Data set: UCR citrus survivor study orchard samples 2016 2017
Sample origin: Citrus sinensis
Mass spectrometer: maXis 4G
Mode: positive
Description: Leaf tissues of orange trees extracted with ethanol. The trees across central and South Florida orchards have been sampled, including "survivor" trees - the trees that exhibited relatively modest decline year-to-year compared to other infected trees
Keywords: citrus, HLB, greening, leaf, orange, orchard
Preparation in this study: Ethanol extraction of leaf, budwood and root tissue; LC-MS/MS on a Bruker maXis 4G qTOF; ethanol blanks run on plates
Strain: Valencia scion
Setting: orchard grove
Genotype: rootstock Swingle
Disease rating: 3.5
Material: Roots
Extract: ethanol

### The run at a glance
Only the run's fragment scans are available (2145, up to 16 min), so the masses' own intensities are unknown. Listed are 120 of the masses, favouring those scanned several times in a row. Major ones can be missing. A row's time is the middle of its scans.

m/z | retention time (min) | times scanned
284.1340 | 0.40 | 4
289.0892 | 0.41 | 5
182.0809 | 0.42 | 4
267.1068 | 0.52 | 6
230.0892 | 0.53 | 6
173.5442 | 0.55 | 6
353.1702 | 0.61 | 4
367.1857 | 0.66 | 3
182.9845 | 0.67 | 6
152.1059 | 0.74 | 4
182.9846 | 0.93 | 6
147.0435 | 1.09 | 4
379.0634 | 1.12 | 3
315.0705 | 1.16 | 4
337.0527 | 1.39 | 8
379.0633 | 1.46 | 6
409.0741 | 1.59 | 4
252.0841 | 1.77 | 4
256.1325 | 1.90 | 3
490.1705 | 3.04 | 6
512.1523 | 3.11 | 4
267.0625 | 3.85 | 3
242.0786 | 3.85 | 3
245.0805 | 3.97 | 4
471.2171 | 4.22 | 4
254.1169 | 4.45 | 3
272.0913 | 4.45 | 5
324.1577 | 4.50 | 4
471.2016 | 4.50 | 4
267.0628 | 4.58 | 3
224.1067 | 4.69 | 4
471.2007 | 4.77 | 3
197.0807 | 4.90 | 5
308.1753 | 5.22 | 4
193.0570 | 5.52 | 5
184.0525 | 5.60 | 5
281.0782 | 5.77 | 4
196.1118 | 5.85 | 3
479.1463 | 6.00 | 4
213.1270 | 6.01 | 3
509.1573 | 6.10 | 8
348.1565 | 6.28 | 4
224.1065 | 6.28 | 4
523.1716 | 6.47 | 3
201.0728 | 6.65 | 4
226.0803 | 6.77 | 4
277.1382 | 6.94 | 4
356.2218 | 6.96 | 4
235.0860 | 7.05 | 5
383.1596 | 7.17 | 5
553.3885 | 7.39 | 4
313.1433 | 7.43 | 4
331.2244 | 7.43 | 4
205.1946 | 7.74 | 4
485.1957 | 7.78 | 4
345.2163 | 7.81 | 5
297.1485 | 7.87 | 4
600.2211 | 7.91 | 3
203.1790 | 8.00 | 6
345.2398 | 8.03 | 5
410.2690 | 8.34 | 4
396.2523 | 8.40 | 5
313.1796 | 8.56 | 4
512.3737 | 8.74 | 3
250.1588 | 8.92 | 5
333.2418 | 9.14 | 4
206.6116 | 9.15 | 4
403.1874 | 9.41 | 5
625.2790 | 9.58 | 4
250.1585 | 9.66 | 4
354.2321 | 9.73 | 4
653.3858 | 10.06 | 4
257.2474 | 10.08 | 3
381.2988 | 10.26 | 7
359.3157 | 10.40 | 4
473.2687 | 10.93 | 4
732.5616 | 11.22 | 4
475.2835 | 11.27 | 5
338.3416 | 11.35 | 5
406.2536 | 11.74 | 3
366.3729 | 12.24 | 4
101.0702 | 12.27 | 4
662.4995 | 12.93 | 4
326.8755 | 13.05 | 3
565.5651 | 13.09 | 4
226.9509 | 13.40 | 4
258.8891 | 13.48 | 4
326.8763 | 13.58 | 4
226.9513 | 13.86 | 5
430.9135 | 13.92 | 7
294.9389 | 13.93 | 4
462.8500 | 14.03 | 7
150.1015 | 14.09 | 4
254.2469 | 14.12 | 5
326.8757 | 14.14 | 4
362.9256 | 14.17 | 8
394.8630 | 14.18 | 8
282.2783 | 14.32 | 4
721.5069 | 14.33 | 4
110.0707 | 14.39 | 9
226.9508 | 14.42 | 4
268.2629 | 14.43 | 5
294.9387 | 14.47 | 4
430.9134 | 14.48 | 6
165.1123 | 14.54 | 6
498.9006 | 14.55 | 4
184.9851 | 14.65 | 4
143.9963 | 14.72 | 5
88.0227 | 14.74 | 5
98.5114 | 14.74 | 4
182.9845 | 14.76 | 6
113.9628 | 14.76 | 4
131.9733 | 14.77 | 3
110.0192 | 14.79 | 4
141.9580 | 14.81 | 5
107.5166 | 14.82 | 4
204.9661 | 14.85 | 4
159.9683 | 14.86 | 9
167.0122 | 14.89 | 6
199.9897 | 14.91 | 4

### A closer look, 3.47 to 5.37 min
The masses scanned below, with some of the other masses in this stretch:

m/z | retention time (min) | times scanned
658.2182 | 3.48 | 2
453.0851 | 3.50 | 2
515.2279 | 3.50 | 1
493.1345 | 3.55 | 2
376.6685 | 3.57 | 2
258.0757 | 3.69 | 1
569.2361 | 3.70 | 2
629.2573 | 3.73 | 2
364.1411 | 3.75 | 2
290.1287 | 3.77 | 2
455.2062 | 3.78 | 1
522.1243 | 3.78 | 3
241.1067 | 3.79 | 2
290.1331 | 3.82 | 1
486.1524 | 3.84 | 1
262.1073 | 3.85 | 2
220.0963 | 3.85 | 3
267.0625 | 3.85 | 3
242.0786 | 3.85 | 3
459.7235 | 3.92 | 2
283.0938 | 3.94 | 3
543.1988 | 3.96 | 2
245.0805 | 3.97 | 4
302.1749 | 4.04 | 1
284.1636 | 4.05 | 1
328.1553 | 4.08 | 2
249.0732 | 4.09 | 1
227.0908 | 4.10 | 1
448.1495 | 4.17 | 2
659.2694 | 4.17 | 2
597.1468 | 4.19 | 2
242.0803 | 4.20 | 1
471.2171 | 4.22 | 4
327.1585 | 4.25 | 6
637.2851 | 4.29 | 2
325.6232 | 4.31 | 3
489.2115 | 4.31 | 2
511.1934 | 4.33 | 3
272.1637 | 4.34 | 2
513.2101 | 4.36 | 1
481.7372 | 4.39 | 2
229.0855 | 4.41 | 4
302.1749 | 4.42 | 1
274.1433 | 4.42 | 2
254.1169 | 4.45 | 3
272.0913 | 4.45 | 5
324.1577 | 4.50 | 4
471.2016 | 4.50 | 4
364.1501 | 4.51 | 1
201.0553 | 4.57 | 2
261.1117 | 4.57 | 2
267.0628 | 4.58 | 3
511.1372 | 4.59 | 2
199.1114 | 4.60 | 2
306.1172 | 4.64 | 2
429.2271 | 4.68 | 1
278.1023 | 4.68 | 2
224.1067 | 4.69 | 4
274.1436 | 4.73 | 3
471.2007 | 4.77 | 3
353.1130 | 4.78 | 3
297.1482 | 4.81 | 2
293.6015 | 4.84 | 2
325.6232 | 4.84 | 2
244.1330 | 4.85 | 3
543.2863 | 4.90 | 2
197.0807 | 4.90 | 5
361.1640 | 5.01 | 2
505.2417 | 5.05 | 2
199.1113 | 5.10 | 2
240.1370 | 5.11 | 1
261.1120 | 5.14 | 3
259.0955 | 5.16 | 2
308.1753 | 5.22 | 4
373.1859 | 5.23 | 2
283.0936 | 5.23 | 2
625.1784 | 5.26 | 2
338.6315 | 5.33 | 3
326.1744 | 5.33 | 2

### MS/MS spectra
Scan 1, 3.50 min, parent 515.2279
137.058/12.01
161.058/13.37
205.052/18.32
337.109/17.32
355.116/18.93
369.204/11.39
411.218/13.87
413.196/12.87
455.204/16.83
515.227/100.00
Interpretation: Ion formula probably C28H35O9+. (p = 0.68).
Peaks: m/z 515.227 C28H35O9+ (precursor); m/z 455.204 C26H31O7+ (loss of C2H4O2); m/z 413.196 C24H29O6+; m/z 411.218 C25H31O5+; m/z 369.204 C23H29O4+; m/z 355.116 C20H19O6+; m/z 161.058 C10H9O2+; m/z 137.058 C8H9O2+

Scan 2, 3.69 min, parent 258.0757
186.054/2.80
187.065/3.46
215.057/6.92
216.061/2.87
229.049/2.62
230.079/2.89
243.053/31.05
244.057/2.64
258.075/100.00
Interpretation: Ion C14H12NO4+, likely [M+H]+ of C14H11NO4; structure open. (p = 0.90).
Peaks: m/z 258.075 C14H12NO4+ (precursor); m/z 230.079 C13H12NO3+ (loss of CO); m/z 229.049 C13H9O4+ (loss of CH3N); m/z 186.054 C11H8NO2+ (loss of C3H4O2)

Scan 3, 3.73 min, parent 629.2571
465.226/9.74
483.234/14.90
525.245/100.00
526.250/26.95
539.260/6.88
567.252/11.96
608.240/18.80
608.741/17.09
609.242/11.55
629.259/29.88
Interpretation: Ion C31H42NaO12+, likely [M+Na]+ of C31H42O12; structure open. (p = 0.92).
Peaks: m/z 629.259 C31H42NaO12+ (precursor); m/z 567.252 C30H40NaO9+ (loss of CH2O3)

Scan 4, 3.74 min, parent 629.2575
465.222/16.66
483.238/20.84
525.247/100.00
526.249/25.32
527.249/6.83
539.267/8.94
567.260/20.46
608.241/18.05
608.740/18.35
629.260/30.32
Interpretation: Ion C31H42NaO12+, likely [M+Na]+ of C31H42O12; structure open. (p = 0.92)

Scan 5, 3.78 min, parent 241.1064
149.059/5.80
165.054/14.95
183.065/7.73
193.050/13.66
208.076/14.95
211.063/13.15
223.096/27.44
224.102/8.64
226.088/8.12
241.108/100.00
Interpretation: Ion formula probably C12H17O5+. A better scan would help confirm this.

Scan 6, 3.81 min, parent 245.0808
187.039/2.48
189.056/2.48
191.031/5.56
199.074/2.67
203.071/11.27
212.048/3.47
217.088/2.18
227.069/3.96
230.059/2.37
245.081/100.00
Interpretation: Ion C14H13O4+, likely [M+H]+ of C14H12O4; structure open. (p = 0.90). Class: Coumarins and derivatives.
Peaks: m/z 245.081 C14H13O4+ (precursor); m/z 227.069 C14H11O3+ (loss of H2O); m/z 203.071 C12H11O3+ (loss of C2H2O); m/z 199.074 C13H11O2+ (loss of CH2O2); m/z 187.039 C11H7O3+ (loss of C3H6O)

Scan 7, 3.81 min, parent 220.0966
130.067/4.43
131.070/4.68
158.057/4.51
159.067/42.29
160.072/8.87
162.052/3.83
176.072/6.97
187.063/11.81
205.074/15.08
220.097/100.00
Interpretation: The ion is C12H14NO3+. (p = 1.00).
Peaks: m/z 220.097 C12H14NO3+ (precursor); m/z 131.070 C6H11O3+ (loss of C6H3N)

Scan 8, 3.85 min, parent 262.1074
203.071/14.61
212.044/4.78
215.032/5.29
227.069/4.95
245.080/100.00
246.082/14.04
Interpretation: The ion is C14H16NO4+. (p = 1.00).
Peaks: m/z 245.080 C14H13O4+ (loss of NH3); m/z 227.069 C14H11O3+ (loss of H2O + NH3); m/z 203.071 C12H11O3+ (loss of C2H5NO)

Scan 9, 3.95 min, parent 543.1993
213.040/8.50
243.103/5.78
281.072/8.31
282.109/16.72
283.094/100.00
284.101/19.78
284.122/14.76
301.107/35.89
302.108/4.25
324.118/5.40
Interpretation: The ion is C30H32NaO8+. (p = 0.94).
Peaks: m/z 301.107 C17H17O5+; m/z 243.103 C15H15O3+; m/z 213.040 C9H9O6+

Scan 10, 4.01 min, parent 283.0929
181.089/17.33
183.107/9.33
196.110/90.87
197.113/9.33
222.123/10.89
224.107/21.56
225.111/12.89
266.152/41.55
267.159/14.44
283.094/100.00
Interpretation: Ion formula probably C15H16NaO4+. Another ion of the same compound would help confirm this.

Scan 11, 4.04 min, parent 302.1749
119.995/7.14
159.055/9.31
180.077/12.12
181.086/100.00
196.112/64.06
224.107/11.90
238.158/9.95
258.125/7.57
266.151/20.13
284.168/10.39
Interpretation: Ion C18H24NO3+, likely [M+H]+ of C18H23NO3; structure open. (p = 0.75).
Ranked candidates for C18H23NO3 [M+H]+: 4-ethyl-N-[(3,4,5-trimethoxyphenyl)methyl]aniline, CCc1ccc(NCc2cc(OC)c(OC)c(OC)c2)cc1, p=0.13; COc1cc(CNCc2ccc(C)cc2)cc(OC)c1OC, p=0.08; 3,4-dimethyl-N-[(3,4,5-trimethoxyphenyl)methyl]aniline, COc1cc(CNc2ccc(C)c(C)c2)cc(OC)c1OC, p=0.04; something else, p=0.75
Peaks: m/z 266.151 C18H20NO+ (loss of 2 H2O); m/z 238.158 C17H20N+ (loss of CH2O2 + H2O); m/z 224.107 C15H14NO+; m/z 196.112 C14H14N+; m/z 181.086 C10H13O3+

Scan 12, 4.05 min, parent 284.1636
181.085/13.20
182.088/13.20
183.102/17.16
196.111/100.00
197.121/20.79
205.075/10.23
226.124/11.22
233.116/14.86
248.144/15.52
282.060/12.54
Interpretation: Ion C18H22NO2+, likely [M+H]+ of C18H21NO2; structure open. (p = 0.81).
Peaks: m/z 248.144 C18H18N+ (loss of 2 H2O); m/z 196.111 C14H14N+ (loss of C4H8O2)

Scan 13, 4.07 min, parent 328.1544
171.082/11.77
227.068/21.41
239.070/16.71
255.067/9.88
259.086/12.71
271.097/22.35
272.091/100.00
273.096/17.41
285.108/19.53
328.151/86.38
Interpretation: Ion C19H22NO4+, likely [M+H]+ of C19H21NO4; structure open. (p = 0.73).
Peaks: m/z 328.151 C19H22NO4+ (precursor); m/z 272.091 C15H14NO4+ (loss of C4H8); m/z 271.097 C16H15O4+ (loss of C3H7N); m/z 239.070 C15H11O3+ (loss of C4H11NO); m/z 227.068 C14H11O3+

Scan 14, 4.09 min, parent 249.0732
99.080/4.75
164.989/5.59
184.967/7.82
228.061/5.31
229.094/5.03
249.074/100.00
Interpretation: The ion is C11H14NaO5+. Another ion of the same compound would help confirm this.

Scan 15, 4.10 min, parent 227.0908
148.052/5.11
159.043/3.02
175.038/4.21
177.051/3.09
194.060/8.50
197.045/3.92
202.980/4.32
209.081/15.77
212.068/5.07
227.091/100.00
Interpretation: The ion is C11H15O5+. (p = 0.99).
Ranked candidates for C11H14O5 [M+H]+: 2,3,4-trimethoxy-6-methylbenzoic acid, COc1cc(C)c(C(=O)O)c(OC)c1OC, p=0.04; 1-(2,3-dihydroxy-4,6-dimethoxyphenyl)propan-1-one, CCC(=O)c1c(OC)cc(OC)c(O)c1O, p=0.04; 1-(2-hydroxy-3,5,6-trimethoxyphenyl)ethanone, COc1cc(OC)c(OC)c(C(C)=O)c1O, p=0.03; something else, p=0.89
Peaks: m/z 227.091 C11H15O5+ (precursor); m/z 209.081 C11H13O4+ (loss of H2O); m/z 197.045 C9H9O5+ (loss of C2H6); m/z 175.038 C10H7O3+; m/z 159.043 C10H7O2+

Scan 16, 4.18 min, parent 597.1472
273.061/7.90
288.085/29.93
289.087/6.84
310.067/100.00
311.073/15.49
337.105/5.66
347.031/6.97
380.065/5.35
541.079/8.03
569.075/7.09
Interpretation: The ion is C30H26N2NaO10+. (p = 0.96).
Peaks: m/z 541.079 C26H18N2NaO10+ (loss of C4H8)

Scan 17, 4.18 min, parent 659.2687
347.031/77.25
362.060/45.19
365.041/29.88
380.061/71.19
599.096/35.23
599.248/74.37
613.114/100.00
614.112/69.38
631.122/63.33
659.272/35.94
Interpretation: Ion C32H44NaO13+, likely [M+Na]+ of C32H44O13; structure open. Another ion of the same compound would help confirm this. (p = 0.70)

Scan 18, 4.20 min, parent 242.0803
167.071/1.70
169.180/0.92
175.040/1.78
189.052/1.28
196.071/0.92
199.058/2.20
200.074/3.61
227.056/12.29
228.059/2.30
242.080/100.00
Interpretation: Ion formula probably C14H12NO3+. A better scan would help confirm this. (p = 0.90).
Peaks: m/z 242.080 C14H12NO3+ (precursor); m/z 189.052 C11H9O3+ (loss of C3H3N); m/z 175.040 C10H7O3+ (loss of C4H5N)

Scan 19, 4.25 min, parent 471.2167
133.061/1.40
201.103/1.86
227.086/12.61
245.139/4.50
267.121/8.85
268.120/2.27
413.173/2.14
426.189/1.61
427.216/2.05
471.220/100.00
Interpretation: Ion formula probably C21H36NaO10+. A better scan would help confirm this. (p = 0.73).
Peaks: m/z 471.220 C21H36NaO10+ (precursor); m/z 413.173 C18H30NaO9+ (loss of C3H6O); m/z 245.139 C12H21O5+; m/z 133.061 C7H10NaO+

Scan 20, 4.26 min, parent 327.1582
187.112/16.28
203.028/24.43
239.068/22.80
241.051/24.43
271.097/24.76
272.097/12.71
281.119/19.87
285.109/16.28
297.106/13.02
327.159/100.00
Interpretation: Ion formula probably C20H23O4+.

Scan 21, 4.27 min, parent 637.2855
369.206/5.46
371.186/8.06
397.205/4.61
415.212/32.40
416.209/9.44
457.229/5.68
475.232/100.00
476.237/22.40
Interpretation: Ion C32H45O13+, likely [M+H]+ of C32H44O13; structure open. (p = 0.92).
Peaks: m/z 475.232 C26H35O8+; m/z 457.229 C19H37O12+; m/z 415.212 C24H31O6+; m/z 397.205 C17H33O10+; m/z 369.206 C23H29O4+

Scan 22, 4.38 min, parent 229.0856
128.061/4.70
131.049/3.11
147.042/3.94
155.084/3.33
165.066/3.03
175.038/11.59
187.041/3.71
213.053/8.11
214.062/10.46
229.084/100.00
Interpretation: The ion is C14H13O3+. (p = 1.00). Class: Coumarins and derivatives.
Ranked candidates: Marmesin, CC(C)(O)C1Cc2cc3ccc(=O)oc3cc2O1 as [M+H-H2O]+, p=0.18; 2-prop-1-en-2-yl-2,3-dihydrofuro[2,3-g]chromen-6-one, C=C(C)C1Cc2cc3oc(=O)ccc3cc2O1 as [M+H]+, p=0.13; something else, p=0.69
Peaks: m/z 229.084 C14H13O3+ (precursor); m/z 213.053 C13H9O3+ (loss of CH4); m/z 175.038 C10H7O3+ (loss of C4H6); m/z 155.084 C12H11+ (loss of C2H2O3); m/z 131.049 C9H7O+ (loss of C5H6O2)

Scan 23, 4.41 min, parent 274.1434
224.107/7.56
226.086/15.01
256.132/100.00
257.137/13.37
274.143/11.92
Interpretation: Ion C16H20NO3+, likely [M+H]+ of C16H19NO3; structure open. (p = 1.00). Class: Quinolines and derivatives.
Ranked candidates for C16H19NO3 [M+H]+: COc1c(C=CC(C)(C)O)c(=O)n(C)c2ccccc12, p=0.45; something else, p=0.55
Peaks: m/z 274.143 C16H20NO3+ (precursor); m/z 256.132 C16H18NO2+ (loss of H2O); m/z 226.086 C14H12NO2+; m/z 224.107 C15H14NO+

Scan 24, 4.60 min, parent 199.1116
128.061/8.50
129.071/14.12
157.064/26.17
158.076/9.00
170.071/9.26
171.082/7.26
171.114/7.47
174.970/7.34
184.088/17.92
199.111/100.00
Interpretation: The ion is C14H15O+. (p = 1.00).
Peaks: m/z 199.111 C14H15O+ (precursor); m/z 157.064 C11H9O+ (loss of C3H6); m/z 129.071 C10H9+ (loss of C4H6O)

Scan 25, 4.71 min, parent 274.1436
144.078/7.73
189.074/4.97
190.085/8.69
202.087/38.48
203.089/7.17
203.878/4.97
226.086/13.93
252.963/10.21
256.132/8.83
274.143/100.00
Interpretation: The ion is C16H20NO3+. (p = 0.90).
Ranked candidates: Edulinine, COc1c(CC(O)C(C)(C)O)c(=O)n(C)c2ccccc12 as [M+H-H2O]+, p=0.06; C=C(C)C(O)Cc1c(OC)c2ccccc2n(C)c1=O as [M+H]+, p=0.04; something else, p=0.90
Peaks: m/z 274.143 C16H20NO3+ (precursor); m/z 256.132 C16H18NO2+ (loss of H2O); m/z 226.086 C14H12NO2+; m/z 202.087 C12H12NO2+ (loss of C4H8O); m/z 190.085 C11H12NO2+ (loss of C5H8O)

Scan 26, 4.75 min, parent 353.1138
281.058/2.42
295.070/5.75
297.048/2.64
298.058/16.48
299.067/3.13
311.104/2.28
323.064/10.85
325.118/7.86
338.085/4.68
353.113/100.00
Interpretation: Ion formula probably C19H17N2O5+. (p = 0.65).
Peaks: m/z 353.113 C19H17N2O5+ (precursor); m/z 325.118 C18H17N2O4+ (loss of CO); m/z 323.064 C17H11N2O5+ (loss of C2H6); m/z 311.104 C17H15N2O4+ (loss of C2H2O); m/z 299.067 C15H11N2O5+ (loss of C4H6); m/z 297.048 C15H9N2O5+ (loss of C4H8); m/z 295.070 C16H11N2O4+ (loss of C3H6O)

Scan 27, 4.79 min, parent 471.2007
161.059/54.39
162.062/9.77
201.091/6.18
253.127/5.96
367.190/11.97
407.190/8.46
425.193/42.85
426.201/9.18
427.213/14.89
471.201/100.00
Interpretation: Formula C26H30O8, ion [M+H]+. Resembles Limonin (CC1(C)OC2CC(=O)OCC23C1CC(=O)C1(C)C3CCC2(C)C(c3ccoc3)OC(=O)C3OC321) but not peak for peak; possibly an isomer. Class: Lipids and lipid-like molecules / Prenol lipids.
Peaks: m/z 471.201 C26H31O8+ (precursor); m/z 427.213 C25H31O6+ (loss of CO2); m/z 425.193 C25H29O6+ (loss of CH2O2); m/z 367.190 C23H27O4+; m/z 253.127 C10H21O7+; m/z 201.091 C13H13O2+; m/z 161.059 C10H9O2+

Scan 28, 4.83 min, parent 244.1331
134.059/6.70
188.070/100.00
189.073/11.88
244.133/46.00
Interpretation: Ion C15H18NO2+, likely [M+H]+ of C15H17NO2; structure open. (p = 0.99). Class: Quinolines and derivatives.
Ranked candidates for C15H17NO2 [M+H]+: Cn1c(=O)c2c(c3ccccc31)OC(C)(C)CC2, p=0.20; something else, p=0.80
Peaks: m/z 244.133 C15H18NO2+ (precursor); m/z 188.070 C11H10NO2+ (loss of C4H8); m/z 134.059 C8H8NO+

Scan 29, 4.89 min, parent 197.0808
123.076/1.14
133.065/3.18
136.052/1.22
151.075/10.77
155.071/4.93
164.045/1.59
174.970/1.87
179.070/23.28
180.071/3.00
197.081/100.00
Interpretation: Neutral formula C10H12O4 ([M+H]+); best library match Xanthoxylin, SMILES COc1cc(O)c(C(C)=O)c(OC)c1. Belongs to Organic oxygen compounds > Organooxygen compounds.
Peaks: m/z 197.081 C10H13O4+ (precursor); m/z 179.070 C10H11O3+ (loss of H2O); m/z 151.075 C9H11O2+ (loss of CH2O2); m/z 133.065 C9H9O+ (loss of CH2O2 + H2O)

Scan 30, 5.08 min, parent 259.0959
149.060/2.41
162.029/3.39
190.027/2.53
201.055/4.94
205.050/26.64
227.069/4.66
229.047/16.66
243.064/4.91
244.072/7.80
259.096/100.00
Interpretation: The ion is C15H15O4+. (p = 0.99).
Peaks: m/z 259.096 C15H15O4+ (precursor); m/z 243.064 C14H11O4+ (loss of CH4); m/z 229.047 C13H9O4+ (loss of C2H6); m/z 227.069 C14H11O3+ (loss of CH4O); m/z 205.050 C11H9O4+ (loss of C4H6); m/z 201.055 C12H9O3+ (loss of C3H6O); m/z 149.060 C9H9O2+

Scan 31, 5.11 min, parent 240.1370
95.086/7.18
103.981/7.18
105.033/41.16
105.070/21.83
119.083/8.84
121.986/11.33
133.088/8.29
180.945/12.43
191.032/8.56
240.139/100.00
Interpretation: Ion formula probably C16H18NO+. A better scan would help confirm this.

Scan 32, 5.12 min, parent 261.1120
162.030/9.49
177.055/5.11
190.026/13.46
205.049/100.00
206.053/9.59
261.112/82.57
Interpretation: Ion C15H17O4+, likely [M+H]+ of C15H16O4; structure open. (p = 0.96). Class: Coumarins and derivatives.
Peaks: m/z 261.112 C15H17O4+ (precursor); m/z 205.049 C11H9O4+ (loss of C4H8); m/z 177.055 C10H9O3+ (loss of C5H8O)

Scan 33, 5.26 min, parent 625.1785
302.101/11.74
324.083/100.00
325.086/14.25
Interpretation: The ion is C32H30N2NaO10+. (p = 0.98). Class: Quinolines and derivatives.
Peaks: m/z 302.101 C16H16NO5+

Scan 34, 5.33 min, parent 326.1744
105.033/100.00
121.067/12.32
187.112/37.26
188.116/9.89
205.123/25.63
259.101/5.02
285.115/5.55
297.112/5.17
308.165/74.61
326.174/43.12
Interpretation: Ion C20H24NO3+, likely [M+H]+ of C20H23NO3; structure open. (p = 0.90).
Peaks: m/z 326.174 C20H24NO3+ (precursor); m/z 308.165 C20H22NO2+ (loss of H2O); m/z 205.123 C13H17O2+; m/z 187.112 C13H15O+; m/z 105.033 C7H5O+

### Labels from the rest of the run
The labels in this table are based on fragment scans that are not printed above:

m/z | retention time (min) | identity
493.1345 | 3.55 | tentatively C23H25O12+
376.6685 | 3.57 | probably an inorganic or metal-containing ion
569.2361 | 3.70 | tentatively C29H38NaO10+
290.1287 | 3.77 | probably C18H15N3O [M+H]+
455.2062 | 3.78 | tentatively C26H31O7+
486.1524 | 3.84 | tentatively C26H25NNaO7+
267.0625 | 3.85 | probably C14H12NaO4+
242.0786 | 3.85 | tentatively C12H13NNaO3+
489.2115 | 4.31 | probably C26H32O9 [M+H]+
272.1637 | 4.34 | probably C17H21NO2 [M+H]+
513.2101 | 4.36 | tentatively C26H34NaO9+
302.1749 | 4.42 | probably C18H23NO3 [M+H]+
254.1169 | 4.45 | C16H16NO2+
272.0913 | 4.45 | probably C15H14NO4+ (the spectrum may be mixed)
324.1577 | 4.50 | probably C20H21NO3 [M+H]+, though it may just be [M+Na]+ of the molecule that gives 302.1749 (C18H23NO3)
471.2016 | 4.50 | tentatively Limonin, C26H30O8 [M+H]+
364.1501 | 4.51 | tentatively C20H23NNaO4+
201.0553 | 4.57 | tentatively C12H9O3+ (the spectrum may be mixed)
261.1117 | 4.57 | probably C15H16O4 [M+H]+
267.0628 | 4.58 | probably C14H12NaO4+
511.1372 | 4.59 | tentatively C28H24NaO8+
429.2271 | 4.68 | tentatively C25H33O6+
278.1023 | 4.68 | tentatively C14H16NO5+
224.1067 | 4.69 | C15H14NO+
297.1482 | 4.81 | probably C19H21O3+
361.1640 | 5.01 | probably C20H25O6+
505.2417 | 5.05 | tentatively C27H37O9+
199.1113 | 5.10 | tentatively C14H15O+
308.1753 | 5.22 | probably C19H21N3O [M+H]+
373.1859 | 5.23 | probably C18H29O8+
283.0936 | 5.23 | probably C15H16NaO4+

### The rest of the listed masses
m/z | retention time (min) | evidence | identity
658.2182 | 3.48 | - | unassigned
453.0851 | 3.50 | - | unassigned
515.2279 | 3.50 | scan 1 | tentatively C28H35O9+
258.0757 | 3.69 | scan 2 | probably C14H11NO4 [M+H]+
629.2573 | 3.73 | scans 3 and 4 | probably C31H42O12 [M+Na]+
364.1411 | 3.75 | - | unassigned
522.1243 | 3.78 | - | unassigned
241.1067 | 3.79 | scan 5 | tentatively C12H17O5+
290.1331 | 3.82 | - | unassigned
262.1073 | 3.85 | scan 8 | C14H16NO4+
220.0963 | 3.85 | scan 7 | C12H14NO3+
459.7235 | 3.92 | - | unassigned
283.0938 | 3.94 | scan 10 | tentatively C15H16NaO4+
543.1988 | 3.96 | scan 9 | C30H32NaO8+
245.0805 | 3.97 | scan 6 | probably C14H12O4 [M+H]+
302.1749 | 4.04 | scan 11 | probably C18H23NO3 [M+H]+
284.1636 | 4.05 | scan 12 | probably C18H21NO2 [M+H]+
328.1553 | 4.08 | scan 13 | probably C19H21NO4 [M+H]+
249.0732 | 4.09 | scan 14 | probably C11H14NaO5+
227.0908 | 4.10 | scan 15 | C11H15O5+
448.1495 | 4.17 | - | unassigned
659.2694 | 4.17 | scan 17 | probably C32H44O13 [M+Na]+
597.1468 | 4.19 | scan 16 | C30H26N2NaO10+
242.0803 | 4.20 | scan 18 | tentatively C14H12NO3+
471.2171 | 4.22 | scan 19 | tentatively C21H36NaO10+
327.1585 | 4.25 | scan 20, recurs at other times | tentatively C20H23O4+ (perhaps background, or a peak's tail)
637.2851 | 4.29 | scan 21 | probably C32H44O13 [M+H]+
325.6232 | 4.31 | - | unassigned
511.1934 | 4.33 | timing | probably [M+Na]+ of the molecule that gives 489.2115 (C26H32O9)
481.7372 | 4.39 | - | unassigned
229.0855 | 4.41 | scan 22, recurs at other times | C14H13O3+ (perhaps background, or a peak's tail)
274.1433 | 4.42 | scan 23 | probably C16H19NO3 [M+H]+
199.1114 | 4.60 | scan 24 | C14H15O+
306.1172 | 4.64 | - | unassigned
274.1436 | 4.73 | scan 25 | C16H20NO3+
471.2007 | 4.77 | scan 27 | tentatively Limonin or an isomer, C26H30O8 [M+H]+
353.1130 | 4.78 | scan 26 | tentatively C19H17N2O5+
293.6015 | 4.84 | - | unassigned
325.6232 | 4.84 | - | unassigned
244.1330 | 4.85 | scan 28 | probably C15H17NO2 [M+H]+
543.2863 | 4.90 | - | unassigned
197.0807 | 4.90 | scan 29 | putatively Xanthoxylin, C10H12O4 [M+H]+
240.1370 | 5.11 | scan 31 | tentatively C16H18NO+
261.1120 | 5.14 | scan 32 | probably C15H16O4 [M+H]+
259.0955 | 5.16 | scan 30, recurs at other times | C15H15O4+ (perhaps background, or a peak's tail)
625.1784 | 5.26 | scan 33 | C32H30N2NaO10+
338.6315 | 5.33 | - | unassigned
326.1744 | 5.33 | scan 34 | probably C20H23NO3 [M+H]+

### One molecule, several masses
- At 4.31 min, 2 masses probably come from one molecule, C26H32O9: 489.2115 [M+H]+ and 511.1934 [M+Na]+.